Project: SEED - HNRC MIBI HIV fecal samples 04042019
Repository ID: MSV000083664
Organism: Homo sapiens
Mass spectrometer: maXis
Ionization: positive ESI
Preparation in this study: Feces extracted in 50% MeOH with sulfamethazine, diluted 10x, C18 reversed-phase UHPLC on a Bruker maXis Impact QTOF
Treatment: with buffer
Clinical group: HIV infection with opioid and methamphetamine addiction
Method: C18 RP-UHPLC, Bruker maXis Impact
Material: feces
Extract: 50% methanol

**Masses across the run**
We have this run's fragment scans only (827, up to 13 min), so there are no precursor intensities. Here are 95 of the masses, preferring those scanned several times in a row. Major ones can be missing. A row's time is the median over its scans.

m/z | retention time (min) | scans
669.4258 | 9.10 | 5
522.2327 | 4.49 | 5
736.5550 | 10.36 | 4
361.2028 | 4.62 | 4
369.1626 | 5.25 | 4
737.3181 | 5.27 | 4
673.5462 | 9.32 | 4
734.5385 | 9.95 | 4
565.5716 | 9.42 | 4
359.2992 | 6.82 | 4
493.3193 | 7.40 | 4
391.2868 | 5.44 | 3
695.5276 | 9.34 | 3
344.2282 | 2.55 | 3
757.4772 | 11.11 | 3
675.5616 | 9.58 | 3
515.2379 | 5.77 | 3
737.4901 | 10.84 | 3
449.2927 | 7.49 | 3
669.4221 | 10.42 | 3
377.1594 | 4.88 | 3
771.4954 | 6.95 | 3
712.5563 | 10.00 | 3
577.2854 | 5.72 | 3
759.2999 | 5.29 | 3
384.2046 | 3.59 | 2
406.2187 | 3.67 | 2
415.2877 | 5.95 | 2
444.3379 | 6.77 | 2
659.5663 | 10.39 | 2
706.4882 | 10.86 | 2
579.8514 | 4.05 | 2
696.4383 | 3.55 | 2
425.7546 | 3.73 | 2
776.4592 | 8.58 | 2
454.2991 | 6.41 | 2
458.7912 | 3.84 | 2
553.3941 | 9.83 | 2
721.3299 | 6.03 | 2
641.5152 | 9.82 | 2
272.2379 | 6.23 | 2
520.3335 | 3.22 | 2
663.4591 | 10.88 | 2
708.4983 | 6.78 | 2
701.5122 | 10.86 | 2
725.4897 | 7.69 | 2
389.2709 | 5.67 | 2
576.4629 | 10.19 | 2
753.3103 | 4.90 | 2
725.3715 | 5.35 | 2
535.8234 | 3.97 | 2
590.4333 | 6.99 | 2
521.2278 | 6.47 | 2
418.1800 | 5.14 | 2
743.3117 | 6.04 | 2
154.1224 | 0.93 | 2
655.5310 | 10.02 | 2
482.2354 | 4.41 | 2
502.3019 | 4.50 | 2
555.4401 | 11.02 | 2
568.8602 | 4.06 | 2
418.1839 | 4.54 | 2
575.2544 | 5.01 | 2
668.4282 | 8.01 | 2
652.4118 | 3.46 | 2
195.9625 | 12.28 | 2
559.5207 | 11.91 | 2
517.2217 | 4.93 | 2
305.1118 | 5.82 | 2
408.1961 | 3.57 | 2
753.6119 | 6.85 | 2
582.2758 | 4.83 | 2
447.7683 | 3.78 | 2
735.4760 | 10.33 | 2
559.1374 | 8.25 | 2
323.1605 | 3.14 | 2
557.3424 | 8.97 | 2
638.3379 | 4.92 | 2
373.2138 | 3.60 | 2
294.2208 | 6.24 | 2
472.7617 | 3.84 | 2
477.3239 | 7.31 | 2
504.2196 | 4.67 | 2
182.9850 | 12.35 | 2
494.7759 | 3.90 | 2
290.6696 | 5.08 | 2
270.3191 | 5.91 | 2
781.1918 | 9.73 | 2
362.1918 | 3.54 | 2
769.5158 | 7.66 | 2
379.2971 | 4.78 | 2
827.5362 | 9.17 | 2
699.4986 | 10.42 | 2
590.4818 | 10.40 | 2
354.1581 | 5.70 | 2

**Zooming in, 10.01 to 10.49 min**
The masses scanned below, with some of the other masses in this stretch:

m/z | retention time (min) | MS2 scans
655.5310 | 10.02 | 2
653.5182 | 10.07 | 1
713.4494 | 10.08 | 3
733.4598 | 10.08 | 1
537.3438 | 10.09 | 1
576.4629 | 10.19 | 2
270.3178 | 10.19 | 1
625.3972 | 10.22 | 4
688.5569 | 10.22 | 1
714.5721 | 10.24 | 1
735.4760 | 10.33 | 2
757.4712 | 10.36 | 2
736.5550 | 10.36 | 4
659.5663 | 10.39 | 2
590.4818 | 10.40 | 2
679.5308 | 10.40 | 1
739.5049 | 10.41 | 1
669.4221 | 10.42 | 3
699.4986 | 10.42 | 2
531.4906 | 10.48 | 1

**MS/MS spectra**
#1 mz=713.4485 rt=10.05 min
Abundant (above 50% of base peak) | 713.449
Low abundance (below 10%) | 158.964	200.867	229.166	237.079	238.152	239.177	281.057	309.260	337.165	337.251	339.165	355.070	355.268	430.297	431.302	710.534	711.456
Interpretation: Ion formula probably C36H66NaO12+. This ion alone may not settle the call.

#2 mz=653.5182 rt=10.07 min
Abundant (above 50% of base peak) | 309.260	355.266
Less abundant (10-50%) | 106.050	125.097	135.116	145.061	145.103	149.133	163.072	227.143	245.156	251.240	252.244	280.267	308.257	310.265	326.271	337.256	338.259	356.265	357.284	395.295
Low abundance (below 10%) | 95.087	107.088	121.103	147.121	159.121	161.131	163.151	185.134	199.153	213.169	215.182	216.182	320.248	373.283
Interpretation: Ion formula probably C42H69O5+. This ion alone may not settle the call.

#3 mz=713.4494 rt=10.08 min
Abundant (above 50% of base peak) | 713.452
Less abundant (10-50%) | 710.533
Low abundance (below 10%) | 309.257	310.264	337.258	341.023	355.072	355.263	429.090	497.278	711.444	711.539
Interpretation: Ion formula probably C36H66NaO12+. This ion alone may not settle the call.

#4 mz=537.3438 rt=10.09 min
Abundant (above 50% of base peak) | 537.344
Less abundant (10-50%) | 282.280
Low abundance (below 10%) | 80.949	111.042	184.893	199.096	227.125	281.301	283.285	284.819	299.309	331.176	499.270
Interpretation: Ion formula probably C28H50NaO8+. This ion alone may not settle the call.

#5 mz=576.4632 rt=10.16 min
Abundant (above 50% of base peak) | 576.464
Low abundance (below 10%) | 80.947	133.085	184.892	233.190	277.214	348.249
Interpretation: [M+Na]+ of C33H63NO5; probably NAGly 15:0/16:0, CCCCCCCCCCCCCCC(=O)OC(CCCCCCCC)CCCCCCC(=O)NCC(=O)O or a near isomer. A better scan would help confirm this. Confidence 0.75.
Structure candidates for C33H63NO5 [M+Na]+, most likely first:
NAGly 15:0/16:0, CCCCCCCCCCCCCCC(=O)OC(CCCCCCCC)CCCCCCC(=O)NCC(=O)O: 41%
Topostin B-553, CCCCCCCCCCCCCC(CC(=O)NCC(=O)O)OC(=O)CCCCCCCCCCCC(C)C: 14%
CC(C)CCCCCCCCCCCC(=O)OC(CCCCCCCCCCC(C)C)CC(=O)NCC(=O)O: 9%
CC(C)CCCCCCCCCCCC(CC(=O)NCC(=O)O)OC(=O)CCCCCCCCCCC(C)C: 3%
other: 33%
Peaks:
576.464 precursor
348.249 C19H35NNaO3+
233.190 C16H25O+

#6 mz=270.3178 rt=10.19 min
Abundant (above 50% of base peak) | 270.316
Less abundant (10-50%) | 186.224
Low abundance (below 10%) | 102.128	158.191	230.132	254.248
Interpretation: Ion formula probably C18H40N+. A better scan would help confirm this.

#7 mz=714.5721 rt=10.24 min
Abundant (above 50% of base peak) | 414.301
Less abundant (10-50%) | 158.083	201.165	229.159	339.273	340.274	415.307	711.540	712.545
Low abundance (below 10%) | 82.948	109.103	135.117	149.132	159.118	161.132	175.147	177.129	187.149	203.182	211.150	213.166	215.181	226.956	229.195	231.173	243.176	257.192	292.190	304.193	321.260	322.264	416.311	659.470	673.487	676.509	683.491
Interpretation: Likely formula C44H75NO6 ([M+H]+, ion C44H76NO6+). Confidence 0.82. Likely class: Steroids and steroid derivatives. A better scan would help confirm this.
Peaks:
414.301 C26H40NO3+
257.192 C18H25O+
243.176 C17H23O+
229.195 C17H25+
229.159 C16H21O+
215.181 C16H23+
211.150 C16H19+
201.165 C15H21+
187.149 C14H19+
161.132 C12H17+
159.118 C12H15+
149.132 C11H17+
135.117 C10H15+

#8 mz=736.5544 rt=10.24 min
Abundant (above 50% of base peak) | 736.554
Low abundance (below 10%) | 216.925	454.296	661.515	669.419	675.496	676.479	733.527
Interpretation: Ion formula probably C44H75NNaO6+. A better scan would help confirm this.

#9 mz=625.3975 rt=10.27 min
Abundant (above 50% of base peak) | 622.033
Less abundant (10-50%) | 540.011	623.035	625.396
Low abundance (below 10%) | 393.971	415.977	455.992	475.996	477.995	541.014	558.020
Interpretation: Ion formula probably C32H58NaO10+. This ion alone may not settle the call. Some main peaks are unassigned, so the spectrum may be mixed.

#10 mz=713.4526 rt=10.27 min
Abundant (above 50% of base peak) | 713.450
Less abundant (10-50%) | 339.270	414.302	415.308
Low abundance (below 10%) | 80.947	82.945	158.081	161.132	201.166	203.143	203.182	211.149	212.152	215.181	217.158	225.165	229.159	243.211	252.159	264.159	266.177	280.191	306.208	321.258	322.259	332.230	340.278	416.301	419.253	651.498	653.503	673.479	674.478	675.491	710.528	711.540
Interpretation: Ion formula probably C36H66NaO12+. This ion alone may not settle the call.

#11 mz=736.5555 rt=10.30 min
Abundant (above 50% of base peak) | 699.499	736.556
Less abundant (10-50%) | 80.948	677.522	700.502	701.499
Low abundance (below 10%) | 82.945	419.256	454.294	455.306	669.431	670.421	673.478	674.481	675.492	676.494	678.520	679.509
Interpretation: Ion formula probably C44H75NNaO6+. A better scan would help confirm this.

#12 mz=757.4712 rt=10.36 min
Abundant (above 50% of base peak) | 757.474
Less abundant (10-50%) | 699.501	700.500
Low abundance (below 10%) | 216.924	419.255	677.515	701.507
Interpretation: The ion is C38H70NaO13+. This ion alone may not settle the call.

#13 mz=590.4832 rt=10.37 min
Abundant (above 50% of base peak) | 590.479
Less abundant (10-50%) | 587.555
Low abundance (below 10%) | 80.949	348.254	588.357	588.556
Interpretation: Ion formula probably C34H65NNaO5+. A better scan would help confirm this.

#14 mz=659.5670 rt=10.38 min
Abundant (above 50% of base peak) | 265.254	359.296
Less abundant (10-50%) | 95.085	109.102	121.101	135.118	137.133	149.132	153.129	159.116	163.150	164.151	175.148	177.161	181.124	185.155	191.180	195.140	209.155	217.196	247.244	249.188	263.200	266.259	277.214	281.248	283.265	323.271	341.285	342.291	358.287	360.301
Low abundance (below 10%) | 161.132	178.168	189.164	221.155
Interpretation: Likely formula C42H74O5 ([M+H]+, ion C42H75O5+). Confidence 0.89.
Peaks:
359.296 C24H39O2+
341.285 C24H37O+
323.271 C24H35+
283.265 C18H35O2+
281.248 C18H33O2+
277.214 C18H29O2+
265.254 C18H33O+
263.200 C17H27O2+
247.244 C18H31+
221.155 C14H21O2+
217.196 C16H25+
209.155 C13H21O2+
191.180 C14H23+
189.164 C14H21+
185.155 C11H21O2+
175.148 C13H19+
161.132 C12H17+
159.116 C12H15+
149.132 C11H17+
137.133 C10H17+
135.118 C10H15+
121.101 C9H13+
109.102 C8H13+
95.085 C7H11+

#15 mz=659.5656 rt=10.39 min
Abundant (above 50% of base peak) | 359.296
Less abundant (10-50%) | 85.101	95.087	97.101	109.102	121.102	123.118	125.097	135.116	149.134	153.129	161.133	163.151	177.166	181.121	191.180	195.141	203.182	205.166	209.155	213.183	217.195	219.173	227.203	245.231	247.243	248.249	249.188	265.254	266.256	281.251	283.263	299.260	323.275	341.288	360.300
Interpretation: Likely formula C42H74O5 ([M+H]+, ion C42H75O5+). Confidence 0.89.
Peaks:
359.296 C24H39O2+
323.275 C24H35+
299.260 C18H35O3+
283.263 C18H35O2+
265.254 C18H33O+
247.243 C18H31+
219.173 C15H23O+
217.195 C16H25+
213.183 C13H25O2+
209.155 C13H21O2+
191.180 C14H23+
181.121 C11H17O2+
161.133 C12H17+
153.129 C10H17O+
135.116 C10H15+
125.097 C8H13O+
123.118 C9H15+
121.102 C9H13+
109.102 C8H13+
97.101 C7H13+
95.087 C7H11+
85.101 C6H13+

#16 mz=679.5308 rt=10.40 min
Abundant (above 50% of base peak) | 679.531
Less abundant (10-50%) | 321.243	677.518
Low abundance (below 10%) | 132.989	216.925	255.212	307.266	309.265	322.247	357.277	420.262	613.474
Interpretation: Ion formula probably C42H72NaO5+. Confidence 0.73.
Structure candidates for C42H72O5 [M+Na]+, most likely first:
CCCCCCC(O)CC=CCCCCCCCC(=O)OC1CCC2(C)C(CCC3C2CCC2(C)C(C(C)CCC(=O)O)CCC32)C1 (in silico): 12%
CCCCCCC(O)CC=CCCCCCCCC(=O)OC1CC2C(CCC3CCCCC32C)C2CCC(C(C)CCC(=O)O)C12C (in silico): 6%
other: 82%
Peaks:
679.531 precursor
613.474 C37H66NaO5+ (loss of C5H6)
321.243 C20H33O3+
255.212 C19H27+

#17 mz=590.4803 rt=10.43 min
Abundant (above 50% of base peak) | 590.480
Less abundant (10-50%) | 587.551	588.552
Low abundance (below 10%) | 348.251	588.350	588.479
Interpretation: Ion formula probably C34H65NNaO5+. A better scan would help confirm this.

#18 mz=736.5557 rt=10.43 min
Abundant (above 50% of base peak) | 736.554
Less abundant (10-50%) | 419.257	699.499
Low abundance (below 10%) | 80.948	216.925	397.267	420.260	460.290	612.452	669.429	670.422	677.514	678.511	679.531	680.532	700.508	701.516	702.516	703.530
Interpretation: Ion formula probably C44H75NNaO6+. A better scan would help confirm this. Confidence 0.66.
Structure candidates for C44H75NO6 [M+Na]+, most likely first:
CCCCCCCCC=CCCCCCCCC(=O)OC1CCC2(C)C(CCC3C2CC(O)C2(C)C(C(C)CCC(=O)NCC(=O)O)CCC32)C1 (in silico): 12%
other: 88%
Peaks:
736.554 precursor
419.257 C26H36NaO3+
397.267 C24H38NaO3+

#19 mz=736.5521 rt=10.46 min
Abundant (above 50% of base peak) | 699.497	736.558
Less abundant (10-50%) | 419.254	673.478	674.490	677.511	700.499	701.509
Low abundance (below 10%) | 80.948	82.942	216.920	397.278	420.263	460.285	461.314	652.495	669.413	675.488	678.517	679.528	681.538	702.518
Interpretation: Precursor loses H2O + NH3 to 701.509. Candidate ion formulas, none certain: C39H79NO9P+ 0.11.

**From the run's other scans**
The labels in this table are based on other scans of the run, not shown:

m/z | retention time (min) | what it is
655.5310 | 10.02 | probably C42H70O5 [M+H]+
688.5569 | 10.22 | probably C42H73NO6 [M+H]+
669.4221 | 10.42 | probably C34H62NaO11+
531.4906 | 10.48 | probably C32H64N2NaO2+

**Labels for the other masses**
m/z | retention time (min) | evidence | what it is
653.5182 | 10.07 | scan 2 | tentatively C42H69O5+
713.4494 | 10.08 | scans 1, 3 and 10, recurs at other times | tentatively C36H66NaO12+ (perhaps background, or a peak's tail)
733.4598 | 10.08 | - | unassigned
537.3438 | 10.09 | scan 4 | tentatively C28H50NaO8+
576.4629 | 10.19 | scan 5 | likely NAGly 15:0/16:0 or an isomer, C33H63NO5 [M+Na]+
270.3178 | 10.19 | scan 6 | tentatively C18H40N+
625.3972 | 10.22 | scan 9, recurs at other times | tentatively C32H58NaO10+ (the spectrum may be mixed) (perhaps background, or a peak's tail)
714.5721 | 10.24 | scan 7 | probably C44H75NO6 [M+H]+
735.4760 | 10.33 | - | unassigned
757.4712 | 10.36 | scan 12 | probably C38H70NaO13+
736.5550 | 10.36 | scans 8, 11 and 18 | tentatively C44H75NNaO6+
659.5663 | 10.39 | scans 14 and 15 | probably C42H74O5 [M+H]+
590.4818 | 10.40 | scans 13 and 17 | tentatively C34H65NNaO5+
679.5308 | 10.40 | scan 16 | tentatively C42H72NaO5+
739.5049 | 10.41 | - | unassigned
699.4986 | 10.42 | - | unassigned